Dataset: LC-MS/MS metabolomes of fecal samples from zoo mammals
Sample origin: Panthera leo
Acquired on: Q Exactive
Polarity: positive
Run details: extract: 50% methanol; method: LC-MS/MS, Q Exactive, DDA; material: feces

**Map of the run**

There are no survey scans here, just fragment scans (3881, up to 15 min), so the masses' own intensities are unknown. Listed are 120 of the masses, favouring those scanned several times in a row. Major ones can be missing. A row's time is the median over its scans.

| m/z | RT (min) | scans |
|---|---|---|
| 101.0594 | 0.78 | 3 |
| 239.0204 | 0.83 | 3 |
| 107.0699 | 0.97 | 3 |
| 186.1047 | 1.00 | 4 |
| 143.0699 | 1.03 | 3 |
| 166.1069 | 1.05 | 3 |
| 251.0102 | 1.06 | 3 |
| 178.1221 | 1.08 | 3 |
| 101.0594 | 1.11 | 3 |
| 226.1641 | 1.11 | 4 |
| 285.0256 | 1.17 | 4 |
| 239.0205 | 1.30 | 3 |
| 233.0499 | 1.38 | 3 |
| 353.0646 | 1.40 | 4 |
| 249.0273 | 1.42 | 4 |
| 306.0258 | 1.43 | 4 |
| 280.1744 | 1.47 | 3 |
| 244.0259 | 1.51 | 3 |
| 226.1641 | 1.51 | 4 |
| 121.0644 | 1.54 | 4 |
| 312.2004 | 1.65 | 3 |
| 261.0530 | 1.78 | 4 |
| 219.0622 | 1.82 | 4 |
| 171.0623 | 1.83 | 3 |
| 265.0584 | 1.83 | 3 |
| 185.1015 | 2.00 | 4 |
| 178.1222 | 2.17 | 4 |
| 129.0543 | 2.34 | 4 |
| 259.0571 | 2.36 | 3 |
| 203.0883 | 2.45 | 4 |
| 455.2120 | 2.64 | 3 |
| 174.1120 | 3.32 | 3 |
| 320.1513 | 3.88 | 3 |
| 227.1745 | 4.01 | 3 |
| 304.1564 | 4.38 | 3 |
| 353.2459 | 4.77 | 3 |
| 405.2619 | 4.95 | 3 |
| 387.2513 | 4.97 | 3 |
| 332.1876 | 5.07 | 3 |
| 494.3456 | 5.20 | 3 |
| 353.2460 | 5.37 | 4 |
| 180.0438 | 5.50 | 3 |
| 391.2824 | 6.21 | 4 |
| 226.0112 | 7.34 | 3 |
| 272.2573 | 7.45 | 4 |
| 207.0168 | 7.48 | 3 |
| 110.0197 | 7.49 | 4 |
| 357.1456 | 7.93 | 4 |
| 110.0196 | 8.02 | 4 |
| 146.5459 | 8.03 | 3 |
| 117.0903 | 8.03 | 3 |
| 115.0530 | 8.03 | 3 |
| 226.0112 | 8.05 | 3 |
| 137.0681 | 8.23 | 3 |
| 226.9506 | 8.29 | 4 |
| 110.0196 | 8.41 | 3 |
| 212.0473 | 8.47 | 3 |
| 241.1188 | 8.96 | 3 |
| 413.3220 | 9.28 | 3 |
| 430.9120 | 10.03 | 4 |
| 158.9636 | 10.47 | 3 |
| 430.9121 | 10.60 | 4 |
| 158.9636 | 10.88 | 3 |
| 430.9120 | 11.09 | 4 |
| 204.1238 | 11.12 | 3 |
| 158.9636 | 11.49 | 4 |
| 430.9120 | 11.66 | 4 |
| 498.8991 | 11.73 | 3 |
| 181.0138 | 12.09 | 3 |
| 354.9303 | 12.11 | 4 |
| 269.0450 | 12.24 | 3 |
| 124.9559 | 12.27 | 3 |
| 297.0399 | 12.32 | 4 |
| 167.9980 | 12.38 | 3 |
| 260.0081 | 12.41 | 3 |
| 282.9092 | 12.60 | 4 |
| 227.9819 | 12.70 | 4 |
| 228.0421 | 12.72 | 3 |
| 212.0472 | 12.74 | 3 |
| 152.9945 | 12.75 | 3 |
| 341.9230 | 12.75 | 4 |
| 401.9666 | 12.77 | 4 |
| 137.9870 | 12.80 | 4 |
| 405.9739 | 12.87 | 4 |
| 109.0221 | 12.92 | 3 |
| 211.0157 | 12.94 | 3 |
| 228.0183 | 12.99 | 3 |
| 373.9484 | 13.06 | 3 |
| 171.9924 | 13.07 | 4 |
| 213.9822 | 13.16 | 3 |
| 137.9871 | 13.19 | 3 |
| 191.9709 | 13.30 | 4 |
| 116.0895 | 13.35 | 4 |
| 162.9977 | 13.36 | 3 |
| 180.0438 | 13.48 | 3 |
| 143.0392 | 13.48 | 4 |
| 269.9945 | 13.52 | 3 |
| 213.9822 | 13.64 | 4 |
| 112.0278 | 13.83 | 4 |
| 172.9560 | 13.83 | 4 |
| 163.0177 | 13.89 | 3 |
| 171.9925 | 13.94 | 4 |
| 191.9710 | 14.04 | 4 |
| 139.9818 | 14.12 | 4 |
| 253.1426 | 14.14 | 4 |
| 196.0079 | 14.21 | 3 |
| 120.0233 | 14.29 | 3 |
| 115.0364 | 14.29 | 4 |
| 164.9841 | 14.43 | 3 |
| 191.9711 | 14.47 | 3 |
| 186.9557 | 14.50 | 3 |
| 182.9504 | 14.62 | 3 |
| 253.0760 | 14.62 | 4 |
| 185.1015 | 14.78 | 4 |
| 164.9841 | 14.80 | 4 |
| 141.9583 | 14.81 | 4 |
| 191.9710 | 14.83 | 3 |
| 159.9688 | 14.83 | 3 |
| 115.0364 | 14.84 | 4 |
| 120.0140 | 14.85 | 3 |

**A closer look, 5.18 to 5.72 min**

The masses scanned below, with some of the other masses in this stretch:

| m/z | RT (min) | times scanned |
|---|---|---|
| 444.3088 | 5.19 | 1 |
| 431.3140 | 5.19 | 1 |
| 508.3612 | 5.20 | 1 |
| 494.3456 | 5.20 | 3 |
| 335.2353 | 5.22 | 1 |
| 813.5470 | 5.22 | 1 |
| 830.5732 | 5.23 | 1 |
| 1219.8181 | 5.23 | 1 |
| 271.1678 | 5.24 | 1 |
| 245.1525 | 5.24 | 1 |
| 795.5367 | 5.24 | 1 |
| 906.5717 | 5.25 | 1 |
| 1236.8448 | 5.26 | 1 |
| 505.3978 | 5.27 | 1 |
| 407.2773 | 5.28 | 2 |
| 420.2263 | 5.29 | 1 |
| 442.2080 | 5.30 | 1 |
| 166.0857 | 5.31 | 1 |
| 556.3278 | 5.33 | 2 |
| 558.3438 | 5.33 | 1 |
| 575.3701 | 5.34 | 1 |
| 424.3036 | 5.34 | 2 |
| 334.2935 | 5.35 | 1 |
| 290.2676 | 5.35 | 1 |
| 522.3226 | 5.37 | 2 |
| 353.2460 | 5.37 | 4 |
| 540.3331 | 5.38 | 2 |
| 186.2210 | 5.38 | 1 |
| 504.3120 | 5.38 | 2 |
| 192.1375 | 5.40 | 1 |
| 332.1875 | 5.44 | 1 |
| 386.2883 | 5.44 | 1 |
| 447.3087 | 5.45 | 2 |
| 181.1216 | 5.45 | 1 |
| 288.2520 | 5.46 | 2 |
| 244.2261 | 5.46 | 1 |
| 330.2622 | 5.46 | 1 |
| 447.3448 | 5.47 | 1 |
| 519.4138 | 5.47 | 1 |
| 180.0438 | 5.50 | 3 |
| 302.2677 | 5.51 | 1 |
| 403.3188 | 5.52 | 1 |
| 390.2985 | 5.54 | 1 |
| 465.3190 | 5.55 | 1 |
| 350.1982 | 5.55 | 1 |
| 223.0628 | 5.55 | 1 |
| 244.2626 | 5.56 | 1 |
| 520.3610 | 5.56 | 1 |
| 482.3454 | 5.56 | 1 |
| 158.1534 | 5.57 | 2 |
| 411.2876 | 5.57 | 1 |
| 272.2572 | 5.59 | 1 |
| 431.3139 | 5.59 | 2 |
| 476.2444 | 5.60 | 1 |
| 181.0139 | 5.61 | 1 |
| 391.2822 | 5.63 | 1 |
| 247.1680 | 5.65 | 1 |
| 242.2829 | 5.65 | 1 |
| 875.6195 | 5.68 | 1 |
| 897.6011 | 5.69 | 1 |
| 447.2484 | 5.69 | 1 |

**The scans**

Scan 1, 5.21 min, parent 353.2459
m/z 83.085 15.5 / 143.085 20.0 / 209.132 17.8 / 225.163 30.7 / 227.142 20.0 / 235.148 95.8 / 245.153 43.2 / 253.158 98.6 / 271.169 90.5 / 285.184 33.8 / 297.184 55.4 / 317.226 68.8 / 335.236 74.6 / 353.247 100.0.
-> Ion formula C24H33O2+; adduct and structure open. Confidence 0.99. Likely class: Steroids and steroid derivatives.
Assigned peaks:
- 83.085 = C6H11+
- 143.085 = C11H11+
- 209.132 = C16H17+
- 225.163 = C17H21+
- 227.142 = C16H19O+
- 235.148 = C18H19+
- 245.153 = C16H21O2+
- 253.158 = C18H21O+
- 271.169 = C18H23O2+ loss of C6H10
- 285.184 = C19H25O2+ loss of C5H8
- 297.184 = C20H25O2+ loss of C4H8
- 317.226 = C24H29+ loss of 2 H2O
- 335.236 = C24H31O+ loss of H2O
- 353.247 = precursor

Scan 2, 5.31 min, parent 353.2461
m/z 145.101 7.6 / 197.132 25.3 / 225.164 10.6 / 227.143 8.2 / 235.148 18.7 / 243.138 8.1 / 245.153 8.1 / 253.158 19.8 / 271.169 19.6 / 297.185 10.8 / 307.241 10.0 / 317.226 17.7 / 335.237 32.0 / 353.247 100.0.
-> Ion formula C24H33O2+; adduct and structure open. Confidence 0.99.
Assigned peaks:
- 145.101 = C11H13+
- 197.132 = C15H17+
- 225.164 = C17H21+
- 227.143 = C16H19O+
- 235.148 = C18H19+
- 243.138 = C16H19O2+
- 245.153 = C16H21O2+
- 253.158 = C18H21O+
- 271.169 = C18H23O2+ loss of C6H10
- 297.185 = C20H25O2+ loss of C4H8
- 307.241 = C23H31+ loss of CH2O2
- 317.226 = C24H29+ loss of 2 H2O
- 335.237 = C24H31O+ loss of H2O
- 353.247 = precursor

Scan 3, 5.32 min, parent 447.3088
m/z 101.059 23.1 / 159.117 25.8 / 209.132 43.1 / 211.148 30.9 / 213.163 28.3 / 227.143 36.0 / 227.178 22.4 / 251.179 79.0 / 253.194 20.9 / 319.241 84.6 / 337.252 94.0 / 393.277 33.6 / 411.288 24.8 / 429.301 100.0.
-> Ion C27H43O5+, likely [M+H-2H2O]+ of C27H46O7; structure open. Confidence 0.80.
Assigned peaks:
- 101.059 = C5H9O2+
- 159.117 = C12H15+
- 209.132 = C16H17+
- 211.148 = C16H19+
- 213.163 = C16H21+
- 227.143 = C16H19O+
- 253.194 = C19H25+
- 319.241 = C24H31+
- 337.252 = C24H33O+
- 393.277 = C27H37O2+ loss of 3 H2O
- 411.288 = C27H39O3+ loss of 2 H2O
Chance of each structure for C27H46O7 [M+H-2H2O]+:
- CC(CCC(=O)OCC(O)CO)C1CCC2C3C(O)CC4CC(O)CCC4(C)C3CC(O)C12C (in silico): 0.11
- CC(CCC(=O)OC(CO)CO)C1CCC2C3C(O)CC4CC(O)CCC4(C)C3CC(O)C12C (in silico): 0.03
- not listed: 0.86

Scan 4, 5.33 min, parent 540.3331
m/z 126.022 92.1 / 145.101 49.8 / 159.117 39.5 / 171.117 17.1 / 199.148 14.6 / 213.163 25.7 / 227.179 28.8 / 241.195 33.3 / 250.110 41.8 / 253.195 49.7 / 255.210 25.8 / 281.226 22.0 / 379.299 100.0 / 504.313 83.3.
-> Level 3: related to the [M+H]+ ion of a known compound, CC(CCC(=O)NCCS(=O)(=O)O)C1CCC2C3CCC4CC(=O)CCC4(C)C3CC(O)C12C, with +C3H6 (+42.0470 Da). So [M+H]+ of C29H49NO6S. Treat the relationship as a lead only.
Assigned peaks:
- 126.022 = C2H8NO3S+
- 145.101 = C11H13+
- 159.117 = C12H15+
- 171.117 = C13H15+
- 199.148 = C15H19+
- 213.163 = C16H21+
- 227.179 = C17H23+
- 241.195 = C18H25+
- 250.110 = C10H20NO4S+
- 253.195 = C19H25+
- 255.210 = C19H27+
- 281.226 = C21H29+
- 379.299 = C27H39O+

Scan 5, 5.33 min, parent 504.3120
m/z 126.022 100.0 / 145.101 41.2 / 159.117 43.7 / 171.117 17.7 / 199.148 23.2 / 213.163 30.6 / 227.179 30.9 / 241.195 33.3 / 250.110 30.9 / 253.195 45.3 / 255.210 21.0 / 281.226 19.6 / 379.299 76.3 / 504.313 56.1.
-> Comes out with scan 4, and together they fit one molecule, C29H49NO6S, as [M+H]+ there and [M+H-2H2O]+ here. The ion is then C29H46NO4S+.
Assigned peaks:
- 126.022 = C2H8NO3S+
- 145.101 = C11H13+
- 159.117 = C12H15+
- 171.117 = C13H15+
- 199.148 = C15H19+
- 213.163 = C16H21+
- 227.179 = C17H23+
- 241.195 = C18H25+
- 250.110 = C10H20NO4S+
- 253.195 = C19H25+
- 255.210 = C19H27+
- 281.226 = C21H29+
- 379.299 = C27H39O+
- 504.313 = precursor

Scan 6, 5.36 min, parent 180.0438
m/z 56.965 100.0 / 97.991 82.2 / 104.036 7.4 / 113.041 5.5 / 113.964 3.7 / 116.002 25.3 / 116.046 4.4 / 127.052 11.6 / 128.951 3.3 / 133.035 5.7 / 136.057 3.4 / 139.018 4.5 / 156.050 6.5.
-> Probably not a sample metabolite as such: calcium adduct ion, CaC6H10N3O+. Confidence 0.94.

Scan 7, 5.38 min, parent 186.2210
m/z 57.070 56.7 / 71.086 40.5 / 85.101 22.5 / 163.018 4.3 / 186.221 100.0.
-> Ion formula C12H28N+; adduct and structure open. Confidence 1.00.
Assigned peaks:
- 57.070 = C4H9+
- 71.086 = C5H11+
- 85.101 = C6H13+
- 186.221 = precursor

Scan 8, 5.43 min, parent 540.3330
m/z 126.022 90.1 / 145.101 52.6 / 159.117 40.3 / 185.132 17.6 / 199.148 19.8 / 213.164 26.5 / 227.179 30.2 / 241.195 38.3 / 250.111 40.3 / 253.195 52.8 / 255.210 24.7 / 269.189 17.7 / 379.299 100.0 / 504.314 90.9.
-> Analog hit: Taurocholic acid | CC(CCC(O)=NCCS(=O)(=O)O)C1CCC2C3C(O)CC4CC(O)CCC4(C)C3CC(O)C12C | [M+H-H2O]+ | delta +42.0470 | +C3H6. Ion formula C29H50NO6S+. The link is tentative.
Assigned peaks:
- 126.022 = C2H8NO3S+
- 145.101 = C11H13+
- 159.117 = C12H15+
- 185.132 = C14H17+
- 199.148 = C15H19+
- 213.164 = C16H21+
- 227.179 = C17H23+
- 241.195 = C18H25+
- 250.111 = C10H20NO4S+
- 253.195 = C19H25+
- 255.210 = C19H27+
- 269.189 = C19H25O+
- 379.299 = C27H39O+
- 504.314 = C29H46NO4S+ loss of 2 H2O

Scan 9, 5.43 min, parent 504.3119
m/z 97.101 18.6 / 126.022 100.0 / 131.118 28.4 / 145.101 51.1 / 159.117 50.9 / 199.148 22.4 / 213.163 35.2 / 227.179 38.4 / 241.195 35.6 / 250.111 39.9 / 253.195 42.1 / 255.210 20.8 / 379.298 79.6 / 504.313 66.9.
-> Elutes with scan 4, and together they fit one molecule, C29H49NO6S, as [M+H]+ there and [M+H-2H2O]+ here. That would make the ion C29H46NO4S+.
Assigned peaks:
- 97.101 = C7H13+
- 126.022 = C2H8NO3S+
- 145.101 = C11H13+
- 159.117 = C12H15+
- 199.148 = C15H19+
- 213.163 = C16H21+
- 227.179 = C17H23+
- 241.195 = C18H25+
- 250.111 = C10H20NO4S+
- 253.195 = C19H25+
- 255.210 = C19H27+
- 379.298 = C27H39O+
- 504.313 = precursor

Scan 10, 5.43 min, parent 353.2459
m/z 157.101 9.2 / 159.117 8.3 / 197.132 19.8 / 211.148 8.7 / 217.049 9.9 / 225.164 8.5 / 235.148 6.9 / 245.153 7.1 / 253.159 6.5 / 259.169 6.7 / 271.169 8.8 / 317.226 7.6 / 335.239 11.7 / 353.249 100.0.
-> Ion formula C24H33O2+; adduct and structure open. Confidence 0.99.
Assigned peaks:
- 157.101 = C12H13+
- 159.117 = C12H15+
- 197.132 = C15H17+
- 211.148 = C16H19+
- 225.164 = C17H21+
- 235.148 = C18H19+
- 245.153 = C16H21O2+
- 253.159 = C18H21O+
- 259.169 = C17H23O2+ loss of C7H10
- 271.169 = C18H23O2+ loss of C6H10
- 317.226 = C24H29+ loss of 2 H2O
- 353.249 = precursor

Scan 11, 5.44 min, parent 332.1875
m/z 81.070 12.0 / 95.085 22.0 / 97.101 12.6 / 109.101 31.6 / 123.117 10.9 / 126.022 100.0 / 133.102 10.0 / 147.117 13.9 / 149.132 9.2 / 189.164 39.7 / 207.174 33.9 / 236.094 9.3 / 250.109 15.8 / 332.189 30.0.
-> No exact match. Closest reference: FA 18:2 amide of taurine ([M+H]+ 388.2516), shifted by -56.0626 (-C4H8). Formula C16H29NO4S, [M+H]+. The link is tentative.
Assigned peaks:
- 81.070 = C6H9+
- 95.085 = C7H11+
- 97.101 = C7H13+
- 109.101 = C8H13+
- 123.117 = C9H15+
- 126.022 = C2H8NO3S+
- 133.102 = C10H13+
- 147.117 = C11H15+
- 149.132 = C11H17+
- 189.164 = C14H21+
- 207.174 = C14H23O+
- 332.189 = precursor

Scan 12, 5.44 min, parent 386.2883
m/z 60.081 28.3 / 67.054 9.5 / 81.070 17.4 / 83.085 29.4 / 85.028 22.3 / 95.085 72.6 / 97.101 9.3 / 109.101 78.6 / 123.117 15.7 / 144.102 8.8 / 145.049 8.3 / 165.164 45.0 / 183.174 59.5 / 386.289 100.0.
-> Ion formula C21H40NO5+; adduct and structure open. Confidence 1.00.
Assigned peaks:
- 60.081 = C3H10N+
- 67.054 = C5H7+
- 81.070 = C6H9+
- 83.085 = C6H11+
- 85.028 = C4H5O2+
- 95.085 = C7H11+
- 97.101 = C7H13+
- 109.101 = C8H13+
- 123.117 = C9H15+
- 144.102 = C7H14NO2+
- 145.049 = C6H9O4+
- 165.164 = C12H21+
- 183.174 = C12H23O+
- 386.289 = precursor

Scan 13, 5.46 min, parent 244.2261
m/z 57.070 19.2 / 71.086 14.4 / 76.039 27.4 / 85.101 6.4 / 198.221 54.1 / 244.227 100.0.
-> Level 2: C14H29NO2 | [M+H]+ | CCCCCCCCCCCCNCC(=O)O Branching and double-bond position are not determined by this spectrum.
Assigned peaks:
- 57.070 = C4H9+
- 71.086 = C5H11+
- 76.039 = C2H6NO2+
- 85.101 = C6H13+
- 198.221 = C13H28N+ loss of CH2O2
- 244.227 = precursor

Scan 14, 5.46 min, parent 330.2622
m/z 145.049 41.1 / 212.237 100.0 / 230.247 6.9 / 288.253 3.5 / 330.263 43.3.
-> Ion C18H36NO4+, likely [M+H]+ of C18H35NO4; structure open. Confidence 0.97.
Assigned peaks:
- 145.049 = C6H9O4+
- 212.237 = C14H30N+
- 230.247 = C14H32NO+
- 330.263 = precursor

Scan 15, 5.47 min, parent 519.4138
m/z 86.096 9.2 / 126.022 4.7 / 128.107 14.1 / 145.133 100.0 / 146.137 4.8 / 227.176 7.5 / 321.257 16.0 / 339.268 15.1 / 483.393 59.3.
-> Ion C31H55N2O4+, likely [M+H]+ of C31H54N2O4; structure open. Confidence 0.92. Likely class: Steroids and steroid derivatives.
Assigned peaks:
- 86.096 = C5H12N+
- 128.107 = C7H14NO+
- 145.133 = C7H17N2O+
- 227.176 = C12H23N2O2+
- 483.393 = C31H51N2O2+ loss of 2 H2O
Chance of each structure for C31H54N2O4 [M+H]+:
- CC(=O)NCCCCCNC(=O)CCC(C)C1CCC2C3CCC4CC(O)CCC4(C)C3CC(O)C12C (in silico): 0.20
- CC(=O)NCCCCCNC(=O)CCC(C)C1CCC2C3CC(O)C4CC(O)CCC4(C)C3CCC12C (in silico): 0.04
- not listed: 0.76

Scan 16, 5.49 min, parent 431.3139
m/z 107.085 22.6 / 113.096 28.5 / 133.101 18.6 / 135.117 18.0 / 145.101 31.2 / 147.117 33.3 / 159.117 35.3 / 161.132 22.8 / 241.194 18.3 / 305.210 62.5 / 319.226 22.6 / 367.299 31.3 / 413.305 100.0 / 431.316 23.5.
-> Ion formula C27H43O4+; adduct and structure open. Confidence 1.00.
Assigned peaks:
- 107.085 = C8H11+
- 113.096 = C7H13O+
- 133.101 = C10H13+
- 135.117 = C10H15+
- 145.101 = C11H13+
- 147.117 = C11H15+
- 159.117 = C12H15+
- 161.132 = C12H17+
- 241.194 = C18H25+
- 305.210 = C19H29O3+
- 319.226 = C20H31O3+
- 367.299 = C26H39O+ loss of CH2O2 + H2O
- 413.305 = C27H41O3+ loss of H2O
- 431.316 = precursor

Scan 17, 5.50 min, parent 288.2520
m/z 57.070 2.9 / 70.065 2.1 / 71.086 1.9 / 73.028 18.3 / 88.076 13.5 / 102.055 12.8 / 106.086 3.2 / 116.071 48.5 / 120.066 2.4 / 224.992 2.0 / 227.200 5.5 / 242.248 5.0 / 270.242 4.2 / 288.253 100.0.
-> Ion C16H34NO3+, likely [M+H]+ of C16H33NO3; structure open. Confidence 0.90. Likely class: Carboxylic acids and derivatives.
Assigned peaks:
- 57.070 = C4H9+
- 70.065 = C4H8N+
- 73.028 = C3H5O2+
- 88.076 = C4H10NO+
- 102.055 = C4H8NO2+
- 106.086 = C4H12NO2+
- 116.071 = C5H10NO2+
- 120.066 = C4H10NO3+
- 227.200 = C14H27O2+ loss of C2H7NO
- 242.248 = C15H32NO+ loss of CH2O2
- 270.242 = C16H32NO2+ loss of H2O
- 288.253 = precursor
Chance of each structure for C16H33NO3 [M+H]+:
- 2-(dodecylamino)-3-hydroxybutanoic acid, CCCCCCCCCCCCNC(C(=O)O)C(C)O: 0.11
- Lauryl diethanolamide, CCCCCCCCCCCC(=O)N(CCO)CCO: 0.08
- not listed: 0.81

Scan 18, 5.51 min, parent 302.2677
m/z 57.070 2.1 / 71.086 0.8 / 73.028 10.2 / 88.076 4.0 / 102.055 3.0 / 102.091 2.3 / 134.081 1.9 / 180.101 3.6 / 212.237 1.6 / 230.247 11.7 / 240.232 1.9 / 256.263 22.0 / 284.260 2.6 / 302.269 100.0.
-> Ion C17H36NO3+, likely [M+H]+ of C17H35NO3; structure open. Confidence 0.73.
Assigned peaks:
- 57.070 = C4H9+
- 73.028 = C3H5O2+
- 88.076 = C4H10NO+
- 102.055 = C4H8NO2+
- 102.091 = C5H12NO+
- 134.081 = C5H12NO3+
- 212.237 = C14H30N+ loss of C3H6O3
- 230.247 = C14H32NO+ loss of C3H4O2
- 240.232 = C15H30NO+ loss of C2H6O2
- 256.263 = C16H34NO+ loss of CH2O2
- 302.269 = precursor

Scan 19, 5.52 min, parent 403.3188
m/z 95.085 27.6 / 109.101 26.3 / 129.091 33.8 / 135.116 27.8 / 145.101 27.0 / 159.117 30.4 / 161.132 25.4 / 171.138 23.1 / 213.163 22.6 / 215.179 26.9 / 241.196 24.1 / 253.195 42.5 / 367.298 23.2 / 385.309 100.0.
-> Ion formula C26H43O3+; adduct and structure open. Confidence 1.00.
Assigned peaks:
- 95.085 = C7H11+
- 109.101 = C8H13+
- 129.091 = C7H13O2+
- 135.116 = C10H15+
- 145.101 = C11H13+
- 159.117 = C12H15+
- 161.132 = C12H17+
- 171.138 = C10H19O2+
- 213.163 = C16H21+
- 215.179 = C16H23+
- 241.196 = C18H25+
- 367.298 = C26H39O+ loss of 2 H2O
- 385.309 = C26H41O2+ loss of H2O

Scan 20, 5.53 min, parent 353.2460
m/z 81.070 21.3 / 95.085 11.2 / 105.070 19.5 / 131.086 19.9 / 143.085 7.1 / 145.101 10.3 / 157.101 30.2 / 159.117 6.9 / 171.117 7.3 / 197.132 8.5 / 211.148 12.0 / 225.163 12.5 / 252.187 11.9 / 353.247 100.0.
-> Ion formula C24H33O2+; adduct and structure open. May be an in-source fragment. Confidence 0.99.
Assigned peaks:
- 81.070 = C6H9+
- 95.085 = C7H11+
- 105.070 = C8H9+
- 131.086 = C10H11+
- 143.085 = C11H11+
- 145.101 = C11H13+
- 157.101 = C12H13+
- 159.117 = C12H15+
- 171.117 = C13H15+
- 197.132 = C15H17+
- 211.148 = C16H19+
- 225.163 = C17H21+
- 252.187 = C19H24+•
- 353.247 = precursor

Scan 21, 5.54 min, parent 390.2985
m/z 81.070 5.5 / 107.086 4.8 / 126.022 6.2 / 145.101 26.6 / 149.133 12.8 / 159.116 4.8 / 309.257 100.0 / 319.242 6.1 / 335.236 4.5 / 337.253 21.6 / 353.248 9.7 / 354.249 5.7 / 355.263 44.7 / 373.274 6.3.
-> Ion formula C24H40NO3+; adduct and structure open. Confidence 0.98. Likely class: Steroids and steroid derivatives.
Assigned peaks:
- 81.070 = C6H9+
- 107.086 = C8H11+
- 145.101 = C11H13+
- 149.133 = C11H17+
- 159.116 = C12H15+
- 309.257 = C23H33+
- 319.242 = C24H31+
- 337.253 = C24H33O+ loss of 2 H2O + NH3
- 355.263 = C24H35O2+ loss of H2O + NH3
- 373.274 = C24H37O3+ loss of NH3
Chance of each structure:
- CC(CCC(=O)O)C1CCC2C3=CCC4CCCCC4(C)C3CC(=O)C21C as [M+NH4]+ (in silico): 0.07
- CC(CCC(=O)O)C1CCC2C3CCC4CC(N)CCC4(C)C3CC(=O)C12C as [M+H]+ (in silico): 0.03
- not listed: 0.90

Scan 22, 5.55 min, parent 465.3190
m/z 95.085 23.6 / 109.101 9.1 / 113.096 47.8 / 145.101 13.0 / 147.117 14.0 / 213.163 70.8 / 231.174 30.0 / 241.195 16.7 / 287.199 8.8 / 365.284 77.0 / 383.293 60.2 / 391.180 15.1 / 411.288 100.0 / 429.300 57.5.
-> Ion formula C27H45O6+; adduct and structure open. Confidence 1.00.
Assigned peaks:
- 95.085 = C7H11+
- 109.101 = C8H13+
- 113.096 = C7H13O+
- 145.101 = C11H13+
- 147.117 = C11H15+
- 213.163 = C16H21+
- 231.174 = C16H23O+
- 241.195 = C18H25+
- 287.199 = C19H27O2+
- 365.284 = C26H37O+
- 383.293 = C26H39O2+
- 411.288 = C27H39O3+ loss of 3 H2O
- 429.300 = C27H41O4+ loss of 2 H2O

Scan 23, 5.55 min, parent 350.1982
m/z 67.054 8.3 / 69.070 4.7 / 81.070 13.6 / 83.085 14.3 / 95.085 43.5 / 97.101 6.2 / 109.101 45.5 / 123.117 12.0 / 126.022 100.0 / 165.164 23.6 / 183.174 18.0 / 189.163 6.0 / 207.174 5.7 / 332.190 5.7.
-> Ion C16H32NO5S+, likely [M+H]+ of C16H31NO5S; structure open. Confidence 0.72.
Assigned peaks:
- 67.054 = C5H7+
- 69.070 = C5H9+
- 81.070 = C6H9+
- 83.085 = C6H11+
- 95.085 = C7H11+
- 97.101 = C7H13+
- 109.101 = C8H13+
- 123.117 = C9H15+
- 126.022 = C2H8NO3S+
- 165.164 = C12H21+
- 183.174 = C12H23O+
- 189.163 = C14H21+
- 207.174 = C14H23O+

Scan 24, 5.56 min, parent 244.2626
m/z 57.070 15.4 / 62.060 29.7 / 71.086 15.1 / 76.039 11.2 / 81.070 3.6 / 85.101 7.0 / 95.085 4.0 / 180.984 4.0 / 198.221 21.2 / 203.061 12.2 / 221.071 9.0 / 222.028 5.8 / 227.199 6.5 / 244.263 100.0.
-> Ion C15H34NO+, likely [M+H]+ of C15H33NO; structure open. Confidence 0.97.
Assigned peaks:
- 57.070 = C4H9+
- 62.060 = C2H8NO+
- 71.086 = C5H11+
- 81.070 = C6H9+
- 85.101 = C6H13+
- 95.085 = C7H11+
- 198.221 = C13H28N+ loss of C2H6O
- 244.263 = precursor
Chance of each structure for C15H33NO [M+H]+:
- 2-(tridecan-2-ylamino)ethanol, CCCCCCCCCCCC(C)NCCO: 0.49
- 2-tridecoxyethanamine, CCCCCCCCCCCCCOCCN: 0.04
- 1-(tridecan-2-ylamino)ethanol, CCCCCCCCCCCC(C)NC(C)O: 0.03
- not listed: 0.44

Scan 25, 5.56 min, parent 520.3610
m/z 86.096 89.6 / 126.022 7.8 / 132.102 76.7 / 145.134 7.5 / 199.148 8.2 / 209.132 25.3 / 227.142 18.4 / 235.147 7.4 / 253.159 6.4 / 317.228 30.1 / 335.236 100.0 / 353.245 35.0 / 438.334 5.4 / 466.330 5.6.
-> Ion C30H50NO6+, likely [M+H]+ of C30H49NO6; structure open. Confidence 0.94. Likely class: Steroids and steroid derivatives.
Assigned peaks:
- 86.096 = C5H12N+
- 132.102 = C6H14NO2+
- 199.148 = C15H19+
- 209.132 = C16H17+
- 227.142 = C16H19O+
- 235.147 = C18H19+
- 253.159 = C18H21O+
- 466.330 = C30H44NO3+ loss of 3 H2O

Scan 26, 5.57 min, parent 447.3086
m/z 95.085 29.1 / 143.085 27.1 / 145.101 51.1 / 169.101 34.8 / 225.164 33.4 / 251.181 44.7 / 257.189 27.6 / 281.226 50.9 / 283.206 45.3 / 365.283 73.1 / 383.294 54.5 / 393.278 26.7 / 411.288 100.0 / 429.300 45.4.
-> Ion formula C27H43O5+; adduct and structure open. Confidence 0.99.
Assigned peaks:
- 95.085 = C7H11+
- 143.085 = C11H11+
- 145.101 = C11H13+
- 169.101 = C13H13+
- 225.164 = C17H21+
- 257.189 = C18H25O+
- 281.226 = C21H29+
- 283.206 = C20H27O+
- 365.283 = C26H37O+
- 383.294 = C26H39O2+ loss of CH2O2 + H2O
- 393.278 = C27H37O2+ loss of 3 H2O
- 411.288 = C27H39O3+ loss of 2 H2O
- 429.300 = C27H41O4+ loss of H2O

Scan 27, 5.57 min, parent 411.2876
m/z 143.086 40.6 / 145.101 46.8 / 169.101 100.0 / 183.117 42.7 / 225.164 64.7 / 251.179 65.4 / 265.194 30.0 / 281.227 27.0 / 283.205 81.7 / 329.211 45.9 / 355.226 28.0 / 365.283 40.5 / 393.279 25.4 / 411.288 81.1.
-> Ion formula C27H39O3+; adduct and structure open. Confidence 0.99.
Assigned peaks:
- 143.086 = C11H11+
- 145.101 = C11H13+
- 169.101 = C13H13+
- 183.117 = C14H15+
- 225.164 = C17H21+
- 251.179 = C19H23+
- 265.194 = C20H25+
- 281.227 = C21H29+
- 283.205 = C20H27O+
- 329.211 = C21H29O3+ loss of C6H10
- 355.226 = C23H31O3+ loss of C4H8
- 365.283 = C26H37O+ loss of CH2O2
- 393.279 = C27H37O2+ loss of H2O
- 411.288 = precursor

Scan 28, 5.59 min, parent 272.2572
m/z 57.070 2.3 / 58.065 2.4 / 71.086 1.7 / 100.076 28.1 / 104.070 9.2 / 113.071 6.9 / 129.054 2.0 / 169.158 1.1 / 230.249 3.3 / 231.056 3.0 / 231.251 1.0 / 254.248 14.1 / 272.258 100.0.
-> Ion C16H34NO2+, likely [M+H]+ of C16H33NO2; structure open. Confidence 0.85.
Assigned peaks:
- 57.070 = C4H9+
- 58.065 = C3H8N+
- 71.086 = C5H11+
- 100.076 = C5H10NO+
- 104.070 = C4H10NO2+
- 254.248 = C16H32NO+ loss of H2O
- 272.258 = precursor

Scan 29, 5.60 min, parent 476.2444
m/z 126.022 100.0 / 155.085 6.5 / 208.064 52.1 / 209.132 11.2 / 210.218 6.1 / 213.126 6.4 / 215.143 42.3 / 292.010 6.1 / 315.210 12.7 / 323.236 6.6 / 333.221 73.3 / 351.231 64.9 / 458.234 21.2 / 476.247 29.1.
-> Ranked ion formulas (unconfirmed): C26H38NO5S+, score 0.88. If C26H38NO5S+: fragment formulas: 351.231 C24H31O2+, 333.221 C24H29O+, 323.236 C23H31O+, 315.210 C24H27+, 215.143 C15H19O+, 209.132 C16H17+, 208.064 C7H14NO4S+, 155.085 C12H11+, 126.022 C2H8NO3S+. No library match. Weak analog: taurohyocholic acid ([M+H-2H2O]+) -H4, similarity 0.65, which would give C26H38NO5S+.

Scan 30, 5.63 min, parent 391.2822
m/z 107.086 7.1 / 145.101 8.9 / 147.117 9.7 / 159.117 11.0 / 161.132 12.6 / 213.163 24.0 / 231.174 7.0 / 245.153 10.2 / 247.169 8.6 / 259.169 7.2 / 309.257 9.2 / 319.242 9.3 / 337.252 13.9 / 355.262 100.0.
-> cholic acid, C24H40O5, [M+H-H2O]+, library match (level 2). SMILES CC(CCC(=O)O)C1CCC2C3C(O)CC4CC(O)CCC4(C)C3CC(O)C12C Ambiguous: 1,3,12-Trihydroxycholan-24-oic acid (CC(CCC(=O)O)C1CCC2C3CCC4CC(O)CC(O)C4(C)C3CC(O)C12C) fits too.
Assigned peaks:
- 107.086 = C8H11+
- 145.101 = C11H13+
- 147.117 = C11H15+
- 159.117 = C12H15+
- 161.132 = C12H17+
- 213.163 = C16H21+
- 245.153 = C16H21O2+
- 247.169 = C16H23O2+
- 259.169 = C17H23O2+
- 309.257 = C23H33+
- 319.242 = C24H31+
- 337.252 = C24H33O+ loss of 3 H2O
- 355.262 = C24H35O2+ loss of 2 H2O

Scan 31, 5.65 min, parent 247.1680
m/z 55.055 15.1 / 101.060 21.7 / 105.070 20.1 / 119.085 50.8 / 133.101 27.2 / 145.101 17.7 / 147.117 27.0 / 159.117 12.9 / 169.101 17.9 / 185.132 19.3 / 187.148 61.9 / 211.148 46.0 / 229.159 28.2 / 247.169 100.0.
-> Ion formula C16H23O2+; adduct and structure open. Confidence 1.00.
Assigned peaks:
- 55.055 = C4H7+
- 101.060 = C5H9O2+
- 105.070 = C8H9+
- 119.085 = C9H11+
- 133.101 = C10H13+
- 145.101 = C11H13+
- 147.117 = C11H15+
- 159.117 = C12H15+ loss of C4H8O2
- 169.101 = C13H13+
- 185.132 = C14H17+ loss of C2H6O2
- 187.148 = C14H19+ loss of C2H4O2
- 211.148 = C16H19+ loss of 2 H2O
- 229.159 = C16H21O+ loss of H2O
- 247.169 = precursor

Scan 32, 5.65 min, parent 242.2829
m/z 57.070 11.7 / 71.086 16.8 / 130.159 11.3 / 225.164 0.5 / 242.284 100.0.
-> Ion formula C16H36N+; adduct and structure open. Confidence 1.00.
Assigned peaks:
- 57.070 = C4H9+
- 71.086 = C5H11+
- 130.159 = C8H20N+
- 242.284 = precursor

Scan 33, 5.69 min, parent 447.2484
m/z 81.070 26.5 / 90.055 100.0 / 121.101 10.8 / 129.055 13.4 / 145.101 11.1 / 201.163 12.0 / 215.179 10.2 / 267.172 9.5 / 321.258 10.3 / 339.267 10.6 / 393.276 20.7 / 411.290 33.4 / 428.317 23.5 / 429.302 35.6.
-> Ion formula probably C24H40KO5+. This ion alone may not settle the call. Some main peaks are unassigned, so the spectrum may be mixed.

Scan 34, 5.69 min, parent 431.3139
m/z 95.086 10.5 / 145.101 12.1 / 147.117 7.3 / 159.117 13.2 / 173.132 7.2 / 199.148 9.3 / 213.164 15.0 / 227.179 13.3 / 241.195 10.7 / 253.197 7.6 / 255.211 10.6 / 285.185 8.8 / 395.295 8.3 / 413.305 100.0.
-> C27H46O6, [M+H-2H2O]+, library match (level 2). SMILES C12CC(O)CCC1(C)C1CC(O)C3(C)C(C(C)CCCC(CO)C(=O)O)CCC3C1C(O)C2.
Assigned peaks:
- 95.086 = C7H11+
- 145.101 = C11H13+
- 147.117 = C11H15+
- 159.117 = C12H15+
- 173.132 = C13H17+
- 199.148 = C15H19+
- 213.164 = C16H21+
- 227.179 = C17H23+
- 241.195 = C18H25+
- 255.211 = C19H27+
- 285.185 = C19H25O2+
- 395.295 = C27H39O2+ loss of 2 H2O
- 413.305 = C27H41O3+ loss of H2O

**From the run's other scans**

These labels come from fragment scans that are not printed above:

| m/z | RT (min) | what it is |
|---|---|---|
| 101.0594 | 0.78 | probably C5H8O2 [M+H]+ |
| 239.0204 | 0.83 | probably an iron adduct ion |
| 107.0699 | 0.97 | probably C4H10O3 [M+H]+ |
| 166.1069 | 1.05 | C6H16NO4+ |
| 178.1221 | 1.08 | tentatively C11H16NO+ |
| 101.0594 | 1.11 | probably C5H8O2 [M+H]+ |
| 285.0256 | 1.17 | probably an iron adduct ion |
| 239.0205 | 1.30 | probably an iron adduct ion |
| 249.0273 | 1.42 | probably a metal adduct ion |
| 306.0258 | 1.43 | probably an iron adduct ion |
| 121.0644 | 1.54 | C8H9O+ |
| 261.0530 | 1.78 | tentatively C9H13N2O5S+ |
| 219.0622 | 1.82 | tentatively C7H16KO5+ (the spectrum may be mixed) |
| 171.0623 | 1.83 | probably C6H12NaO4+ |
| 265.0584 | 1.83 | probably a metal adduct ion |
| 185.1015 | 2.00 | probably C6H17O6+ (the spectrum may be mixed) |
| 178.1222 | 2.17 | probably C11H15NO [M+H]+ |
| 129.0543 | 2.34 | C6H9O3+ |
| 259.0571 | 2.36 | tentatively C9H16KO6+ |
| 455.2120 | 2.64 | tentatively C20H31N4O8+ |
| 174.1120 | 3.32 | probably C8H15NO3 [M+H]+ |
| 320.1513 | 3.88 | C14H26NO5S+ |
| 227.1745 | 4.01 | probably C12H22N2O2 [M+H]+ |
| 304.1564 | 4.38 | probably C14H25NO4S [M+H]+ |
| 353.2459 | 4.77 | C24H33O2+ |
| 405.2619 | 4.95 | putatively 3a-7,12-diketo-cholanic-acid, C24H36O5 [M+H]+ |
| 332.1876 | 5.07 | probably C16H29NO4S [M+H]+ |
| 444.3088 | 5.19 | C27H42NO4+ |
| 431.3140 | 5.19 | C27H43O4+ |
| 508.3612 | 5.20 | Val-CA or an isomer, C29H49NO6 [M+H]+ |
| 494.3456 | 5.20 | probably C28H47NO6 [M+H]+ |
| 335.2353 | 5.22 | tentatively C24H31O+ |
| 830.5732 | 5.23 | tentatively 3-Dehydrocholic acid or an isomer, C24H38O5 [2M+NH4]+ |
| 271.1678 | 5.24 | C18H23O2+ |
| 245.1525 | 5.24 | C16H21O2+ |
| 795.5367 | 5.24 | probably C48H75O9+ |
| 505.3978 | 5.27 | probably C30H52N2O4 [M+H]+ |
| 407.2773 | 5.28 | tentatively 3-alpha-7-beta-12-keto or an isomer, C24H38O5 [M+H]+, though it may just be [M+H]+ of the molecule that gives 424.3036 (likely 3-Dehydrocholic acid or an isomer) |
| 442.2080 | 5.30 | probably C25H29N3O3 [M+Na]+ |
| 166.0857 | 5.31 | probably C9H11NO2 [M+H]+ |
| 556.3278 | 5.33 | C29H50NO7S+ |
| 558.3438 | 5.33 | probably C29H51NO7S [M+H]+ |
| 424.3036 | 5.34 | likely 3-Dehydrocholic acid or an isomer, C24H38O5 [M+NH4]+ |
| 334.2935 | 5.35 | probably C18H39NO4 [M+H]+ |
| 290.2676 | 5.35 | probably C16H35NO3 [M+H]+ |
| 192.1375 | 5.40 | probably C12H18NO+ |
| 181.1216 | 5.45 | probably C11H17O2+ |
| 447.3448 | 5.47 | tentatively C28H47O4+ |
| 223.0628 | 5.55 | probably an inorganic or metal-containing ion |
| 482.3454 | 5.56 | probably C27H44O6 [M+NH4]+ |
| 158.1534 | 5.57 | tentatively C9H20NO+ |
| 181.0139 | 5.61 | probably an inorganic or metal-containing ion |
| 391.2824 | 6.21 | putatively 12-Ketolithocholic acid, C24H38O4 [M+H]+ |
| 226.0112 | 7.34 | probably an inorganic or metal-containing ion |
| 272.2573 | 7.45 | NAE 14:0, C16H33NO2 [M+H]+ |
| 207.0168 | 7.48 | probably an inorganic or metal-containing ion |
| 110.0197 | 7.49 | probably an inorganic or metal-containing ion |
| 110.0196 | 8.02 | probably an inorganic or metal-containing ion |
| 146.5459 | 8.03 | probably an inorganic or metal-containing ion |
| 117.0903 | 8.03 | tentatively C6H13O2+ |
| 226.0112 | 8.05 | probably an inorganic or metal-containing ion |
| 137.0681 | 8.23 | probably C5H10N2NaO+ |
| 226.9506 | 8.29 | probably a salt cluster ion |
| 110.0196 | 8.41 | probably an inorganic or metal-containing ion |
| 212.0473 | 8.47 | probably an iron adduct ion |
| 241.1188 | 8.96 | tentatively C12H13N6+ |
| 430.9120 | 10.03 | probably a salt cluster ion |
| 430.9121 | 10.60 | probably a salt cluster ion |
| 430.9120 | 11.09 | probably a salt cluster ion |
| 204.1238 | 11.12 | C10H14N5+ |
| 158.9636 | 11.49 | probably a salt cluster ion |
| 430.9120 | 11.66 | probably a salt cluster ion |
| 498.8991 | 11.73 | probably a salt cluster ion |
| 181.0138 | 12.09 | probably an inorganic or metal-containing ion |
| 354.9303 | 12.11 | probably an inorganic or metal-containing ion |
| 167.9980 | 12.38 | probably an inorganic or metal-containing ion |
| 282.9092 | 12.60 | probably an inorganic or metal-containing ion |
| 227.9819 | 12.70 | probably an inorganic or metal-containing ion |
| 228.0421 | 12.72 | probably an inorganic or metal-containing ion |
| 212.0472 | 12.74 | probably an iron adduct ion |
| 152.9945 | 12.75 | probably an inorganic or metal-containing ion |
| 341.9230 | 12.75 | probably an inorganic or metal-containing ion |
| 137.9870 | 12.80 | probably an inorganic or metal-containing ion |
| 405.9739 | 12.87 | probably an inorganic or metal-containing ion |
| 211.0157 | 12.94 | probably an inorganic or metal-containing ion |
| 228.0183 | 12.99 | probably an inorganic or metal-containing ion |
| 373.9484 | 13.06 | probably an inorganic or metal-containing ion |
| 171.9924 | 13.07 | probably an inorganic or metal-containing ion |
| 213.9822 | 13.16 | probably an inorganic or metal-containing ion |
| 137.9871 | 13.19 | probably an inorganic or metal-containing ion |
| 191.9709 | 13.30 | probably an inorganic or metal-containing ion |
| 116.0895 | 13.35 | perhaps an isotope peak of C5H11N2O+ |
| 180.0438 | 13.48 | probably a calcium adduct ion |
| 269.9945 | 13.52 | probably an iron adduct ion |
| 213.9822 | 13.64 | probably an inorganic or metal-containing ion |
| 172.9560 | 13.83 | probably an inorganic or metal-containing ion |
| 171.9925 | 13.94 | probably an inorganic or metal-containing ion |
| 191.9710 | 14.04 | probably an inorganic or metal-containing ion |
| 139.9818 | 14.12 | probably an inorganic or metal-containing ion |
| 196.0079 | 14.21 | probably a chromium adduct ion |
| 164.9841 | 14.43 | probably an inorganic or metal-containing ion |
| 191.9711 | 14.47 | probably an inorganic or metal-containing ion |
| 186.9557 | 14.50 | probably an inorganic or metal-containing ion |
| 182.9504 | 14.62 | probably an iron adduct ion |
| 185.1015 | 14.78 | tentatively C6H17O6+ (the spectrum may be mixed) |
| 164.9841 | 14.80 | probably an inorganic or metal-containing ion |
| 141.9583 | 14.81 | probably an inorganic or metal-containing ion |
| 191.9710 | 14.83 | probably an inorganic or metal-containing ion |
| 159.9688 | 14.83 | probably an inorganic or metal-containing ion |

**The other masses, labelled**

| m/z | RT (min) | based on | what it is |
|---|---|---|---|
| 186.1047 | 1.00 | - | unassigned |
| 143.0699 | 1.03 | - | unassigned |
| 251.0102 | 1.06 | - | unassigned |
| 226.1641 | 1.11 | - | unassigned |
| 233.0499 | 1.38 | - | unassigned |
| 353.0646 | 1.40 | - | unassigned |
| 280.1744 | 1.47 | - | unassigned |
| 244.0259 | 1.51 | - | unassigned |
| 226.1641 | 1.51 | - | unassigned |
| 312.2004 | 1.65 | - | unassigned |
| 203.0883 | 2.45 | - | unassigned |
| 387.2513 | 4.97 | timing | probably [M+H-H2O]+ of the molecule that gives 405.2619 (putatively 3a-7,12-diketo-cholanic-acid) |
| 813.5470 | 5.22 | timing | probably [2M+H]+ of the molecule that gives 830.5732 (tentatively 3-Dehydrocholic acid or an isomer) |
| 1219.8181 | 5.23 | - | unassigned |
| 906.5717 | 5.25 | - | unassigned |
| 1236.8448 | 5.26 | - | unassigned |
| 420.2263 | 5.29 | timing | probably [M+H]+ of the molecule that gives 442.2080 (C25H29N3O3) |
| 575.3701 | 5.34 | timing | probably [M+NH4]+ of the molecule that gives 558.3438 (C29H51NO7S) |
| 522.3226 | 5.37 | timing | probably [M+H-2H2O]+ of the molecule that gives 558.3438 (C29H51NO7S) |
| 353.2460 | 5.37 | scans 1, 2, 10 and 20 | C24H33O2+ |
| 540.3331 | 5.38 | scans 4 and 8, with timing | probably [M+H-H2O]+ of the molecule that gives 558.3438 (C29H51NO7S) |
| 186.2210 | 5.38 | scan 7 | C12H28N+ |
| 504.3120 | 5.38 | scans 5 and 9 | tentatively C29H46NO4S+ |
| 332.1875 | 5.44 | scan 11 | probably C16H29NO4S [M+H]+ |
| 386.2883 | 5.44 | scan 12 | C21H40NO5+ |
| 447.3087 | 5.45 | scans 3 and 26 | probably C27H46O7 [M+H-2H2O]+ |
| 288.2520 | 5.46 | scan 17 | probably C16H33NO3 [M+H]+ |
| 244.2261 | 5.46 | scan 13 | putatively CCCCCCCCCCCCNCC(=O)O or an isomer, C14H29NO2 [M+H]+, usually a lab contaminant |
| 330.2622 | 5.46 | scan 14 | probably C18H35NO4 [M+H]+ |
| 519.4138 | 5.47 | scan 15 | probably C31H54N2O4 [M+H]+ |
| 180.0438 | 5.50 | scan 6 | probably a calcium adduct ion |
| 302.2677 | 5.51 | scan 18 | probably C17H35NO3 [M+H]+ |
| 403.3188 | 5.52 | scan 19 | C26H43O3+ |
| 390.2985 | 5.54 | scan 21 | C24H40NO3+ |
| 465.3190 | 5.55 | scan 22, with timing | probably [M+H]+ of the molecule that gives 482.3454 (C27H44O6) |
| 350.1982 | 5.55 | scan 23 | probably C16H31NO5S [M+H]+ |
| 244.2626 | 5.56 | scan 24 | probably C15H33NO [M+H]+ |
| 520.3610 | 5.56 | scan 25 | probably C30H49NO6 [M+H]+ |
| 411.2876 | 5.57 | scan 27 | C27H39O3+ |
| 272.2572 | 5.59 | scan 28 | probably C16H33NO2 [M+H]+ |
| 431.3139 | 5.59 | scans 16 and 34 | putatively CC(CCCC(CO)C(=O)O)C1CCC2C3C(O)CC4CC(O)CCC4(C)C3CC(O)C12C, C27H46O6 [M+H-2H2O]+ |
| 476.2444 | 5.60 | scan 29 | unassigned |
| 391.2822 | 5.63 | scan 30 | putatively cholic acid or an isomer, C24H40O5 [M+H-H2O]+ |
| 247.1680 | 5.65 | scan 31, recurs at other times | C16H23O2+ (perhaps background, or a peak's tail) |
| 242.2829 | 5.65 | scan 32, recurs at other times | C16H36N+ (perhaps background, or a peak's tail) |
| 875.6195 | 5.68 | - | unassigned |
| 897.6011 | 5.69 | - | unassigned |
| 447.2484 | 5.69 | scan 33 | tentatively C24H40KO5+ (the spectrum may be mixed) |
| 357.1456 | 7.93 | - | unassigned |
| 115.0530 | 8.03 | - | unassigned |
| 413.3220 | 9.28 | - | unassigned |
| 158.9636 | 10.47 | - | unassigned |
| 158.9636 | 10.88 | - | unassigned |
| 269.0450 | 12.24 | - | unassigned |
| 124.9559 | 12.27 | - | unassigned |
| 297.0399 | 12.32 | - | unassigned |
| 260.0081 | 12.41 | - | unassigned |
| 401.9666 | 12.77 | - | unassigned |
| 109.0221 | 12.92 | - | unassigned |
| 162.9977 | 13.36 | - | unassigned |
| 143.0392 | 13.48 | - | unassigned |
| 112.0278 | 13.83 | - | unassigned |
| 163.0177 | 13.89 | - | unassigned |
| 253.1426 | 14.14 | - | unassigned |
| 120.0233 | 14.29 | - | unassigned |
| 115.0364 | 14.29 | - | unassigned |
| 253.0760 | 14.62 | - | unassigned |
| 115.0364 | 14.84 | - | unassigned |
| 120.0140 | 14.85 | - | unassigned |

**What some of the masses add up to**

- At 4.95 min, 2 masses probably come from one molecule, putatively 3a-7,12-diketo-cholanic-acid (C24H36O5): 405.2619 [M+H]+ and 387.2513 [M+H-H2O]+.
- At 5.23 min, 2 masses probably come from one molecule, tentatively 3-Dehydrocholic acid or an isomer (C24H38O5): 830.5732 [2M+NH4]+ and 813.5470 [2M+H]+.
- At 5.30 min, 2 masses probably come from one molecule, C25H29N3O3: 442.2080 [M+Na]+ and 420.2263 [M+H]+.
- At 5.33 min, 4 masses probably come from one molecule, C29H51NO7S: 558.3438 [M+H]+, 575.3701 [M+NH4]+, 540.3331 [M+H-H2O]+ and 522.3226 [M+H-2H2O]+.
- At 5.56 min, 2 masses probably come from one molecule, C27H44O6: 482.3454 [M+NH4]+ and 465.3190 [M+H]+.